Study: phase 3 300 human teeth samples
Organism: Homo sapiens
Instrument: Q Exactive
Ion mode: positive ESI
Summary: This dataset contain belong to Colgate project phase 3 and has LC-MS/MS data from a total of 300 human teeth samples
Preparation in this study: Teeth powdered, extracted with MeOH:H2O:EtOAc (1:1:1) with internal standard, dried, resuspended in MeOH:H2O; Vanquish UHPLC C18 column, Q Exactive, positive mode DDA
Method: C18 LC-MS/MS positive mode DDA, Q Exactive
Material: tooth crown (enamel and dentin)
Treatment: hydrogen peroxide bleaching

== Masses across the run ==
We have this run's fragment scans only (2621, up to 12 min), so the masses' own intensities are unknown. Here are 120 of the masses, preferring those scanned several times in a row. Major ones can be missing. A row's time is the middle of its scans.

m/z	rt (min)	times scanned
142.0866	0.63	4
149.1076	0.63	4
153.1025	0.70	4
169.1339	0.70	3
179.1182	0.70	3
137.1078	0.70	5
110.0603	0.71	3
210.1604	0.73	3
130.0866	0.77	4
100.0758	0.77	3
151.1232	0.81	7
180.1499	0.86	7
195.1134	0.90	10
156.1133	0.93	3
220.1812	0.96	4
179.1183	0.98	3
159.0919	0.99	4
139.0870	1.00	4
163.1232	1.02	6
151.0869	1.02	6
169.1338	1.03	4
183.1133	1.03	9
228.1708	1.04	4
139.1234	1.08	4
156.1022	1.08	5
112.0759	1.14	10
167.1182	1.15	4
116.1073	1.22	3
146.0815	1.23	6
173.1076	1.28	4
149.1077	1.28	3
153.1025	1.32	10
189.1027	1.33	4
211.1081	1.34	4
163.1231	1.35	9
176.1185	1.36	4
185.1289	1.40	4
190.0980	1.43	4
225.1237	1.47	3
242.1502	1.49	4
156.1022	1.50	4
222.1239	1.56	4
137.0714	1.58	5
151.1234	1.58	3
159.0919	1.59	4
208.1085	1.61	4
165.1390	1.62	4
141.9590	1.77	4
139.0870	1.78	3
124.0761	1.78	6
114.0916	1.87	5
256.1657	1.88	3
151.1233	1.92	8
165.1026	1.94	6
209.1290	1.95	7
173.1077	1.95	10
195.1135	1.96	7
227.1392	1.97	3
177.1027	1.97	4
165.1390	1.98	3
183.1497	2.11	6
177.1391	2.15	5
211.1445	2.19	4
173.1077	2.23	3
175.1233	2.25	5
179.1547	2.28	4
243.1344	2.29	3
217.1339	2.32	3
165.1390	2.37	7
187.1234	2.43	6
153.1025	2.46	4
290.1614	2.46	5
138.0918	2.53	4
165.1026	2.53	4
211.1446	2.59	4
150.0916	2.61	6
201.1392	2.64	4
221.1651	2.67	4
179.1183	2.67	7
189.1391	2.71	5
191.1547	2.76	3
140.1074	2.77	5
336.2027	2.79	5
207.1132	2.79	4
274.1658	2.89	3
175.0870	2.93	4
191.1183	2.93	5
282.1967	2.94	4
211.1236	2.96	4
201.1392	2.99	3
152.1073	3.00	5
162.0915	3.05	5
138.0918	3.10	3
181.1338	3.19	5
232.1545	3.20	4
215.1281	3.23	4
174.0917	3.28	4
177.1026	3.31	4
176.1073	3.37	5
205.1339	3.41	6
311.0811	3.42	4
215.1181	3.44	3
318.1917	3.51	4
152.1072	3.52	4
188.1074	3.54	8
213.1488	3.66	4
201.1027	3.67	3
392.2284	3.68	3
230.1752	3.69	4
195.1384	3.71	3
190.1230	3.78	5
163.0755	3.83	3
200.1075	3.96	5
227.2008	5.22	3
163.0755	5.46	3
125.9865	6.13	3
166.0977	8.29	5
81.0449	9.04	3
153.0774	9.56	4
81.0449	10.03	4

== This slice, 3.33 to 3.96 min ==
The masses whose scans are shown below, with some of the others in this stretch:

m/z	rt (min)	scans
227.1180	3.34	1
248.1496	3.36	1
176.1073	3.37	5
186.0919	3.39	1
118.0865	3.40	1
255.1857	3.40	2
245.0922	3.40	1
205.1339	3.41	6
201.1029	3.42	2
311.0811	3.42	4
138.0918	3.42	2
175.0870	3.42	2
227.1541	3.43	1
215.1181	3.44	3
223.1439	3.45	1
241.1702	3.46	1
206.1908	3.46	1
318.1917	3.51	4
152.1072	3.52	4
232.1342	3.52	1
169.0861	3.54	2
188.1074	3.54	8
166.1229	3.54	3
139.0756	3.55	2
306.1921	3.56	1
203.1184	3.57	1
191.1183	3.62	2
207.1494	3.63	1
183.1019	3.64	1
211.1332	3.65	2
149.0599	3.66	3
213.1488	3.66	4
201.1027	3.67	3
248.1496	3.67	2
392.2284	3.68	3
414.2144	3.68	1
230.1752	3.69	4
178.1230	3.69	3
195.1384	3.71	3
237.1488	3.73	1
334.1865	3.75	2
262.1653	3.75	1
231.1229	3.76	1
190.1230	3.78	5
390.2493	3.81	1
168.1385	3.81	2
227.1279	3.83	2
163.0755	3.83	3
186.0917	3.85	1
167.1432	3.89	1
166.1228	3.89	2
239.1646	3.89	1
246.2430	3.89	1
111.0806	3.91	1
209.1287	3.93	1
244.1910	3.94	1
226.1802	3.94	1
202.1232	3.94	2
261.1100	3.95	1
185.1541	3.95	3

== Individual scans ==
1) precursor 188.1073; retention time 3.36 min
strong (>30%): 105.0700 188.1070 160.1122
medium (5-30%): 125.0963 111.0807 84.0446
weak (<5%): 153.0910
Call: Ion formula C12H14NO+; adduct and structure open.
Peak formulas, by exact mass: 84.0446 C4H6NO+; 105.0700 C8H9+ (loss of C4H5NO); 111.0807 C7H11O+ (loss of C5H3N); 160.1122 C11H14N+ (loss of CO); 188.1070 C12H14NO+ (precursor)

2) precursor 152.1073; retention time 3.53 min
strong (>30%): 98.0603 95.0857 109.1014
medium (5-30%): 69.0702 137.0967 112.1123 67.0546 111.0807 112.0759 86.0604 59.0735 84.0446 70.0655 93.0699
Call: Ion formula C9H14NO+; adduct and structure open.
Peak formulas, by exact mass: 67.0546 C5H7+ (loss of C4H7NO); 69.0702 C5H9+ (loss of C4H5NO); 70.0655 C4H8N+ (loss of C5H6O); 84.0446 C4H6NO+ (loss of C5H8); 86.0604 C4H8NO+ (loss of C5H6); 93.0699 C7H9+ (loss of C2H5NO); 95.0857 C7H11+ (loss of C2H3NO); 98.0603 C5H8NO+ (loss of C4H6); 109.1014 C8H13+ (loss of HNCO); 111.0807 C7H11O+ (loss of C2H3N); 112.0759 C6H10NO+ (loss of C3H4)

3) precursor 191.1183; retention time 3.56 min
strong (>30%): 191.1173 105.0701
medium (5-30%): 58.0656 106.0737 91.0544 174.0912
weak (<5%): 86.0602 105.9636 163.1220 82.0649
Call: Tentative composition C11H15N2O+.
Peak formulas, by exact mass: 58.0656 C3H8N+; 82.0649 C5H8N+; 86.0602 C4H8NO+; 91.0544 C7H7+; 105.0701 C8H9+ (loss of C3H6N2O); 174.0912 C11H12NO+ (loss of NH3); 191.1173 C11H15N2O+ (precursor)

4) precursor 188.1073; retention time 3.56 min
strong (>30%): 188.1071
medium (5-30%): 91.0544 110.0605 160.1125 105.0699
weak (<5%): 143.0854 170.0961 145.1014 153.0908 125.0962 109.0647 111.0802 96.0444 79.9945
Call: Ion formula C12H14NO+; adduct and structure open.
Peak formulas, by exact mass: 91.0544 C7H7+ (loss of C5H7NO); 96.0444 C5H6NO+ (loss of C7H8); 105.0699 C8H9+ (loss of C4H5NO); 109.0647 C7H9O+ (loss of C5H5N); 110.0605 C6H8NO+ (loss of C6H6); 111.0802 C7H11O+ (loss of C5H3N); 143.0854 C11H11+ (loss of CH3NO); 145.1014 C11H13+ (loss of HNCO); 160.1125 C11H14N+ (loss of CO); 170.0961 C12H12N+ (loss of H2O); 188.1071 C12H14NO+ (precursor)

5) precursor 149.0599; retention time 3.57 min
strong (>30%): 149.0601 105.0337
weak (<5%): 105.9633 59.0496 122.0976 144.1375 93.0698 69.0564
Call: C9H9O2+; most likely C9H8O2 as [M+H]+. No structure assigned.
Peak formulas, by exact mass: 93.0698 C7H9+ (loss of C2O2); 105.0337 C7H5O+ (loss of C2H4O); 149.0601 C9H9O2+ (precursor)
Ranked candidates for C9H8O2 [M+H]+: Cinnamic acid, O=C(O)C=Cc1ccccc1, p=0.28; Vinyl benzoate, C=COC(=O)c1ccccc1, p=0.12; none of these, p=0.60

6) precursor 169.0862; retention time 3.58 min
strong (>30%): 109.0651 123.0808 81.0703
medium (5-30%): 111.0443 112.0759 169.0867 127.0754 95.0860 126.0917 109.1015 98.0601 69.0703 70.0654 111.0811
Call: Ion formula C9H13O3+; adduct and structure open.
Peak formulas, by exact mass: 69.0703 C5H9+; 81.0703 C6H9+ (loss of C3H4O3); 95.0860 C7H11+ (loss of C2H2O3); 109.0651 C7H9O+ (loss of C2H4O2); 111.0443 C6H7O2+ (loss of C3H6O); 111.0811 C7H11O+ (loss of C2H2O2); 123.0808 C8H11O+ (loss of CH2O2); 127.0754 C7H11O2+ (loss of C2H2O); 169.0867 C9H13O3+ (precursor)

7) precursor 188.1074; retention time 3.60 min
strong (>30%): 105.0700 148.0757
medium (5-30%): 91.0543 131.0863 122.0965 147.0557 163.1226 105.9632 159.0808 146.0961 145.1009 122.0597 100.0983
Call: Ion formula C12H14NO+; adduct and structure open.
Peak formulas, by exact mass: 91.0543 C7H7+ (loss of C5H7NO); 105.0700 C8H9+ (loss of C4H5NO); 122.0597 C7H8NO+ (loss of C5H6); 122.0965 C8H12N+ (loss of C4H2O); 131.0863 C10H11+ (loss of C2H3NO); 145.1009 C11H13+ (loss of HNCO); 146.0961 C10H12N+ (loss of C2H2O); 148.0757 C9H10NO+ (loss of C3H4); 159.0808 C11H11O+ (loss of CH3N)

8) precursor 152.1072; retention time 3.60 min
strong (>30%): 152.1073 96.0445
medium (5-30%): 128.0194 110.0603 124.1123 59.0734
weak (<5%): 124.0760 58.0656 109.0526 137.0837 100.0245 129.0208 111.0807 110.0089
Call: Ion formula C9H14NO+; adduct and structure open.
Peak formulas, by exact mass: 58.0656 C3H8N+ (loss of C6H6O); 96.0445 C5H6NO+ (loss of C4H8); 110.0603 C6H8NO+ (loss of C3H6); 111.0807 C7H11O+ (loss of C2H3N); 124.0760 C7H10NO+ (loss of C2H4); 124.1123 C8H14N+ (loss of CO); 152.1073 C9H14NO+ (precursor)

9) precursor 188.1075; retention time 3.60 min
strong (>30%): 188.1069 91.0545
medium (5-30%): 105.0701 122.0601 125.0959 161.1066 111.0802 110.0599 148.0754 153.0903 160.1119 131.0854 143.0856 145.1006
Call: Ion formula C12H14NO+; adduct and structure open.
Peak formulas, by exact mass: 91.0545 C7H7+ (loss of C5H7NO); 105.0701 C8H9+ (loss of C4H5NO); 110.0599 C6H8NO+ (loss of C6H6); 111.0802 C7H11O+ (loss of C5H3N); 122.0601 C7H8NO+ (loss of C5H6); 131.0854 C10H11+ (loss of C2H3NO); 143.0856 C11H11+ (loss of CH3NO); 145.1006 C11H13+ (loss of HNCO); 148.0754 C9H10NO+ (loss of C3H4); 160.1119 C11H14N+ (loss of CO); 188.1069 C12H14NO+ (precursor)

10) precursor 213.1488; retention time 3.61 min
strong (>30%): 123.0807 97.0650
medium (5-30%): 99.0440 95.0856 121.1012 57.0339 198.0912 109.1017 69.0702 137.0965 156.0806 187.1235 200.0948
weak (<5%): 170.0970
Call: Ion formula C12H21O3+; adduct and structure open.
Peak formulas, by exact mass: 57.0339 C3H5O+; 69.0702 C5H9+; 95.0856 C7H11+; 97.0650 C6H9O+; 99.0440 C5H7O2+; 109.1017 C8H13+; 121.1012 C9H13+ (loss of C3H8O3); 123.0807 C8H11O+ (loss of C4H10O2); 137.0965 C9H13O+ (loss of C3H8O2)

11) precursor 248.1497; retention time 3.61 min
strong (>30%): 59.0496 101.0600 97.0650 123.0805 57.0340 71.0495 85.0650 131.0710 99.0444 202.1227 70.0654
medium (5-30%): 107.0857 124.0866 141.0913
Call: Ion formula C11H22NO5+; adduct and structure open.
Peak formulas, by exact mass: 57.0340 C3H5O+; 59.0496 C3H7O+; 71.0495 C4H7O+; 85.0650 C5H9O+; 97.0650 C6H9O+; 99.0444 C5H7O2+; 101.0600 C5H9O2+; 107.0857 C8H11+; 123.0805 C8H11O+; 131.0710 C6H11O3+; 141.0913 C8H13O2+

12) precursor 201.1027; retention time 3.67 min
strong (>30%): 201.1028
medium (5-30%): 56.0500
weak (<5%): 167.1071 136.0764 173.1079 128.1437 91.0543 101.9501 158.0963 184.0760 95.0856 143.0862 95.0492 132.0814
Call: Tentative composition C12H13N2O+.
Peak formulas, by exact mass: 56.0500 C3H6N+; 91.0543 C7H7+; 95.0492 C6H7O+; 132.0814 C9H10N+ (loss of C3H3NO); 136.0764 C8H10NO+ (loss of C4H3N); 143.0862 C11H11+ (loss of CH2N2O); 158.0963 C11H12N+ (loss of HNCO); 173.1079 C11H13N2+ (loss of CO); 184.0760 C12H10NO+ (loss of NH3); 201.1028 C12H13N2O+ (precursor)

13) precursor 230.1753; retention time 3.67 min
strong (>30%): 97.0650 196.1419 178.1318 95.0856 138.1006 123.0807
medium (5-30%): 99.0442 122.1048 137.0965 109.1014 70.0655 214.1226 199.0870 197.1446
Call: Ion formula C12H24NO3+; adduct and structure open.
Peak formulas, by exact mass: 95.0856 C7H11+; 97.0650 C6H9O+; 99.0442 C5H7O2+; 109.1014 C8H13+; 123.0807 C8H11O+; 137.0965 C9H13O+

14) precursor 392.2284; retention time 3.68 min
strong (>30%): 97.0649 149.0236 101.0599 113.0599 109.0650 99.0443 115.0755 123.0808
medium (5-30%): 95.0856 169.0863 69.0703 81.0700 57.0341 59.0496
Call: C18H34NO8+; most likely C18H30O8 as [M+NH4]+. No structure assigned.
Peak formulas, by exact mass: 57.0341 C3H5O+; 59.0496 C3H7O+; 69.0703 C5H9+; 81.0700 C6H9+; 95.0856 C7H11+; 97.0649 C6H9O+; 99.0443 C5H7O2+; 101.0599 C5H9O2+; 109.0650 C7H9O+; 113.0599 C6H9O2+; 115.0755 C6H11O2+; 123.0808 C8H11O+; 149.0236 C8H5O3+; 169.0863 C9H13O3+
Ranked candidates for C18H30O8 [M+NH4]+: CC(OCC1CO1)C(OCC1CO1)C(OCC1CO1)C(C)OCC1CO1, p=0.07; C(OCC(COCC1CO1)C(COCC1CO1)COCC1CO1)C1CO1, p=0.04; none of these, p=0.89

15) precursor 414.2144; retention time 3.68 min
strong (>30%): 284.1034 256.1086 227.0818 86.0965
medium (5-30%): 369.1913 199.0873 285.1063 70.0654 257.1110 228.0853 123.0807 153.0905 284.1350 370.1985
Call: Ion formula C21H28N5O4+; adduct and structure open. Likely class: Carboxylic acids and derivatives.
Peak formulas, by exact mass: 70.0654 C4H8N+; 86.0965 C5H12N+; 123.0807 C8H11O+; 153.0905 C9H13O2+; 199.0873 C12H11N2O+; 227.0818 C13H11N2O2+; 256.1086 C14H14N3O2+; 284.1034 C15H14N3O3+; 284.1350 C11H18N5O4+

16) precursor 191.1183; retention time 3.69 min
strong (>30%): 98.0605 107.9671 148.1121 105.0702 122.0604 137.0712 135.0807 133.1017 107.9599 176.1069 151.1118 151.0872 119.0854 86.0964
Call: Tentative composition C11H15N2O+. A better scan would help confirm this.
Peak formulas, by exact mass: 86.0964 C5H12N+; 98.0605 C5H8NO+ (loss of C6H7N); 105.0702 C8H9+ (loss of C3H6N2O); 119.0854 C9H11+ (loss of C2H4N2O); 122.0604 C7H8NO+ (loss of C4H7N); 133.1017 C10H13+ (loss of CH2N2O); 135.0807 C9H11O+ (loss of C2H4N2); 137.0712 C7H9N2O+ (loss of C4H6); 148.1121 C10H14N+ (loss of HNCO); 151.0872 C8H11N2O+ (loss of C3H4); 151.1118 C10H15O+ (loss of CN2)

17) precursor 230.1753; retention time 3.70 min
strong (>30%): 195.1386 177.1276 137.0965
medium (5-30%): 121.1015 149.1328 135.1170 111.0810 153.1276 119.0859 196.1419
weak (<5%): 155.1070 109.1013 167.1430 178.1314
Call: C12H24NO3+; most likely C12H20O3 as [M+NH4]+. No structure assigned. Likely class: Lactones.
Peak formulas, by exact mass: 109.1013 C8H13+; 111.0810 C7H11O+; 119.0859 C9H11+; 121.1015 C9H13+; 135.1170 C10H15+; 137.0965 C9H13O+; 149.1328 C11H17+; 153.1276 C10H17O+ (loss of C2H7NO2); 155.1070 C9H15O2+ (loss of C3H9NO); 167.1430 C11H19O+ (loss of CH5NO2); 177.1276 C12H17O+ (loss of 2 H2O + NH3); 195.1386 C12H19O2+ (loss of H2O + NH3)

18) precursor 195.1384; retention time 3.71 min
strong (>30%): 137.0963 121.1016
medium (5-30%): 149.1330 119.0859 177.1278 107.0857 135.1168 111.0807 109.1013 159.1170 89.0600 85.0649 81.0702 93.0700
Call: Appears at about the same time as scan 17, and together they fit one molecule, C12H20O3, as [M+NH4]+ there and [M+H-H2O]+ here. That would make the ion C12H19O2+.
Peak formulas, by exact mass: 81.0702 C6H9+; 85.0649 C5H9O+; 93.0700 C7H9+; 107.0857 C8H11+ (loss of C4H8O2); 109.1013 C8H13+ (loss of C4H6O2); 111.0807 C7H11O+ (loss of C5H8O); 119.0859 C9H11+ (loss of C3H8O2); 121.1016 C9H13+ (loss of C3H6O2); 135.1168 C10H15+ (loss of C2H4O2); 137.0963 C9H13O+ (loss of C3H6O); 149.1330 C11H17+ (loss of CH2O2); 159.1170 C12H15+ (loss of 2 H2O); 177.1278 C12H17O+ (loss of H2O)

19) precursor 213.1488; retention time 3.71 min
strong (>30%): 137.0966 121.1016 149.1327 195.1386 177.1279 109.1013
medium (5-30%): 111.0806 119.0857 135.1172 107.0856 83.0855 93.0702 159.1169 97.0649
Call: Elutes with scan 17, and together they fit one molecule, C12H20O3, as [M+NH4]+ there and [M+H]+ here. So this ion is probably C12H21O3+.
Peak formulas, by exact mass: 83.0855 C6H11+; 93.0702 C7H9+; 97.0649 C6H9O+; 107.0856 C8H11+; 109.1013 C8H13+; 111.0806 C7H11O+; 119.0857 C9H11+; 121.1016 C9H13+ (loss of C3H8O3); 135.1172 C10H15+ (loss of C2H6O3); 137.0966 C9H13O+ (loss of C3H8O2); 149.1327 C11H17+ (loss of CH2O2 + H2O); 159.1169 C12H15+ (loss of 3 H2O); 177.1279 C12H17O+ (loss of 2 H2O); 195.1386 C12H19O2+ (loss of H2O)

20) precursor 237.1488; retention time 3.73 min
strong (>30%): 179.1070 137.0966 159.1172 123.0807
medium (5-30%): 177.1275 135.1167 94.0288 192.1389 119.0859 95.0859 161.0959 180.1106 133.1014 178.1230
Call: Mass differences fit C2H4O2 to 177.1275. Formula candidates: C14H21O3+, score 0.89. If C14H21O3+: fragments: 179.1070 C11H15O2+, 177.1275 C12H17O+, 161.0959 C11H13O+, 159.1172 C12H15+, 137.0966 C9H13O+, 135.1167 C10H15+, 133.1014 C10H13+, 123.0807 C8H11O+, 119.0859 C9H11+, 95.0859 C7H11+.

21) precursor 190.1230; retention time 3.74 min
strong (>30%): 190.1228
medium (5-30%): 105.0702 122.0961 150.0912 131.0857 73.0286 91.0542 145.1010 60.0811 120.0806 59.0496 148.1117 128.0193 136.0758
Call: C12H16NO+; most likely C12H15NO as [M+H]+. No structure assigned.
Peak formulas, by exact mass: 59.0496 C3H7O+; 60.0811 C3H10N+; 91.0542 C7H7+ (loss of C5H9NO); 105.0702 C8H9+ (loss of C4H7NO); 120.0806 C8H10N+ (loss of C4H6O); 122.0961 C8H12N+ (loss of C4H4O); 131.0857 C10H11+ (loss of C2H5NO); 136.0758 C8H10NO+ (loss of C4H6); 145.1010 C11H13+ (loss of CH3NO); 148.1117 C10H14N+ (loss of C2H2O); 150.0912 C9H12NO+ (loss of C3H4); 190.1228 C12H16NO+ (precursor)

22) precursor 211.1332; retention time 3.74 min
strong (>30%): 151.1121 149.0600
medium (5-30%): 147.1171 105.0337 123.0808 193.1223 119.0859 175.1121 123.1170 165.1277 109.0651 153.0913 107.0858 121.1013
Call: Ion formula C12H19O3+; adduct and structure open.
Peak formulas, by exact mass: 105.0337 C7H5O+; 107.0858 C8H11+; 109.0651 C7H9O+; 119.0859 C9H11+ (loss of C3H8O3); 121.1013 C9H13+ (loss of C3H6O3); 123.0808 C8H11O+ (loss of C4H8O2); 123.1170 C9H15+ (loss of C3H4O3); 147.1171 C11H15+ (loss of CH2O2 + H2O); 149.0600 C9H9O2+; 151.1121 C10H15O+ (loss of C2H4O2); 153.0913 C9H13O2+ (loss of C3H6O); 165.1277 C11H17O+ (loss of CH2O2); 175.1121 C12H15O+ (loss of 2 H2O); 193.1223 C12H17O2+ (loss of H2O)

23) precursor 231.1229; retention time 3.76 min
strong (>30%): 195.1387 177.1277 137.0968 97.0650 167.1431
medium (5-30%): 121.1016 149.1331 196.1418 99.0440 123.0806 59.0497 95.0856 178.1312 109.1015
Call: Ion formula C11H19O5+; adduct and structure open. This ion alone may not settle the call.

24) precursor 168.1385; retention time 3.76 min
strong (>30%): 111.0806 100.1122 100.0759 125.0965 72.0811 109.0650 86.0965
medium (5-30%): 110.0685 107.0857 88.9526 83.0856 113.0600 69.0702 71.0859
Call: Ion formula C10H18NO+; adduct and structure open.
Peak formulas, by exact mass: 69.0702 C5H9+ (loss of C5H9NO); 71.0859 C5H11+ (loss of C5H7NO); 72.0811 C4H10N+ (loss of C6H8O); 83.0856 C6H11+ (loss of C4H7NO); 86.0965 C5H12N+ (loss of C5H6O); 100.0759 C5H10NO+ (loss of C5H8); 100.1122 C6H14N+ (loss of C4H4O); 107.0857 C8H11+ (loss of C2H7NO); 109.0650 C7H9O+ (loss of C3H9N); 111.0806 C7H11O+ (loss of C3H7N); 125.0965 C8H13O+ (loss of C2H5N)

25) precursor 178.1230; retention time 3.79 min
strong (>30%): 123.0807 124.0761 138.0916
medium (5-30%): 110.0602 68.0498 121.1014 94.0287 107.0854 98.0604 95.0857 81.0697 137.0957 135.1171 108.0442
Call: Tentative composition C11H16NO+.
Peak formulas, by exact mass: 68.0498 C4H6N+; 81.0697 C6H9+ (loss of C5H7NO); 94.0287 C5H4NO+ (loss of C6H12); 95.0857 C7H11+ (loss of C4H5NO); 98.0604 C5H8NO+ (loss of C6H8); 107.0854 C8H11+ (loss of C3H5NO); 108.0442 C6H6NO+ (loss of C5H10); 110.0602 C6H8NO+ (loss of C5H8); 121.1014 C9H13+ (loss of C2H3NO); 123.0807 C8H11O+ (loss of C3H5N); 124.0761 C7H10NO+ (loss of C4H6); 135.1171 C10H15+ (loss of HNCO); 137.0957 C9H13O+ (loss of C2H3N); 138.0916 C8H12NO+ (loss of C3H4)

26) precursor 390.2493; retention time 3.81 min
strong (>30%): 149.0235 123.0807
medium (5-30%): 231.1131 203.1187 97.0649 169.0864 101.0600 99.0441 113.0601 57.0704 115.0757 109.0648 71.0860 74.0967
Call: Tentative composition C19H36NO7+. A better scan would help confirm this.
Peak formulas, by exact mass: 57.0704 C4H9+; 71.0860 C5H11+; 97.0649 C6H9O+; 99.0441 C5H7O2+; 101.0600 C5H9O2+; 109.0648 C7H9O+; 113.0601 C6H9O2+; 115.0757 C6H11O2+; 123.0807 C8H11O+; 149.0235 C8H5O3+; 169.0864 C9H13O3+

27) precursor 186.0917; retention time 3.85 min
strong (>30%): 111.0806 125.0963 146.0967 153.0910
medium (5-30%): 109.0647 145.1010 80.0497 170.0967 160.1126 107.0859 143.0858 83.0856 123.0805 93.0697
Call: Tentative composition C12H12NO+.

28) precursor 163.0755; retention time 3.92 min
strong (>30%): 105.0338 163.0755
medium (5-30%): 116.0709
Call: C10H11O2+; most likely C10H10O2 as [M+H]+. No structure assigned. A better scan would help confirm this.
Peak formulas, by exact mass: 105.0338 C7H5O+ (loss of C3H6O); 163.0755 C10H11O2+ (precursor)
Ranked candidates for C10H10O2 [M+H]+: Allyl benzoate, C=CCOC(=O)c1ccccc1, p=0.24; oxetan-2-yl(phenyl)methanone, O=C(c1ccccc1)C1CCO1, p=0.11; Benzoylacetone, CC(=O)CC(=O)c1ccccc1, p=0.09; none of these, p=0.56

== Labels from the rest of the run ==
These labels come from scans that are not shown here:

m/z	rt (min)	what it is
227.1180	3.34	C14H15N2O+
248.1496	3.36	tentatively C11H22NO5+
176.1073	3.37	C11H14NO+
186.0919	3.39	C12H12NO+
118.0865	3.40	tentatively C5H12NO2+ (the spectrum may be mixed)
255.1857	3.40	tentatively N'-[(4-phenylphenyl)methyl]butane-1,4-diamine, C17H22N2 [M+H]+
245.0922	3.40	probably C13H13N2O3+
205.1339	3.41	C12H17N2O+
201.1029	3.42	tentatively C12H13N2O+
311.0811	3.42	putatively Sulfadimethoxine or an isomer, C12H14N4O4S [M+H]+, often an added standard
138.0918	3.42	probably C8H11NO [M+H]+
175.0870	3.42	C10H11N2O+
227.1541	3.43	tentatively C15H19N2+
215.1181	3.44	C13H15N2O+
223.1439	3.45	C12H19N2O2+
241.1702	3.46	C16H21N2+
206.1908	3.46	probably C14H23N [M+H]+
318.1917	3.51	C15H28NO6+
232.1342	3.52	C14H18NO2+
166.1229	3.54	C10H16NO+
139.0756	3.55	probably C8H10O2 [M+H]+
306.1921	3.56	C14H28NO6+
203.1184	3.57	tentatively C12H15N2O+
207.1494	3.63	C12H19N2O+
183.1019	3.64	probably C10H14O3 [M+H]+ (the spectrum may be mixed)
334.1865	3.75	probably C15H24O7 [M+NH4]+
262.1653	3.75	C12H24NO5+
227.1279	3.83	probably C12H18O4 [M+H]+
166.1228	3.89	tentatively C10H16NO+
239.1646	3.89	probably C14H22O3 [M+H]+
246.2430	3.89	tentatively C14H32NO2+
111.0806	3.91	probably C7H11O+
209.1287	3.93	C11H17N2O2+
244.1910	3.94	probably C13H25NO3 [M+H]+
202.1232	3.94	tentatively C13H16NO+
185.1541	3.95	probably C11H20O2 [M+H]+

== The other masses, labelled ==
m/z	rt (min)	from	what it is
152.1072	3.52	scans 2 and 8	C9H14NO+
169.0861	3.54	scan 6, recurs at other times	C9H13O3+ (perhaps background, or a peak's tail)
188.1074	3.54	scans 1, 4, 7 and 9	C12H14NO+
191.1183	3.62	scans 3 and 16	tentatively C11H15N2O+
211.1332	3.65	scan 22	C12H19O3+
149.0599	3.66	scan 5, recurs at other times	probably C9H8O2 [M+H]+ (perhaps background, or a peak's tail)
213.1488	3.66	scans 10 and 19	probably C12H20O3 [M+H]+
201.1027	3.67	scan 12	tentatively C12H13N2O+
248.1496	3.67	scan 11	C11H22NO5+
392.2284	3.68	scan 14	probably C18H30O8 [M+NH4]+
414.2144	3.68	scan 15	C21H28N5O4+
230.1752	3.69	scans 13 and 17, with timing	probably [M+NH4]+ of the molecule that gives 213.1488 (C12H20O3)
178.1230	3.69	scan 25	tentatively C11H16NO+
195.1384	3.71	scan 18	C12H19O2+
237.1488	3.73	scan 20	unknown
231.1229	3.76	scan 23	probably C11H19O5+
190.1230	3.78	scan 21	probably C12H15NO [M+H]+
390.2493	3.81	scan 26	tentatively C19H36NO7+
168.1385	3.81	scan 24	C10H18NO+
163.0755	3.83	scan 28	probably C10H10O2 [M+H]+
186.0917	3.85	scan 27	tentatively C12H12NO+
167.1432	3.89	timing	probably [M+H-H2O]+ of the molecule that gives 185.1541 (C11H20O2)
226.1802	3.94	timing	probably [M+H-H2O]+ of the molecule that gives 244.1910 (C13H25NO3)
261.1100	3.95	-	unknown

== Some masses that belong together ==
- At 3.66 min, 2 masses probably come from one molecule, C12H20O3: 213.1488 [M+H]+ and 230.1752 [M+NH4]+.
- At 3.94 min, 2 masses probably come from one molecule, C13H25NO3: 244.1910 [M+H]+ and 226.1802 [M+H-H2O]+.
- At 3.95 min, 2 masses probably come from one molecule, C11H20O2: 185.1541 [M+H]+ and 167.1432 [M+H-H2O]+.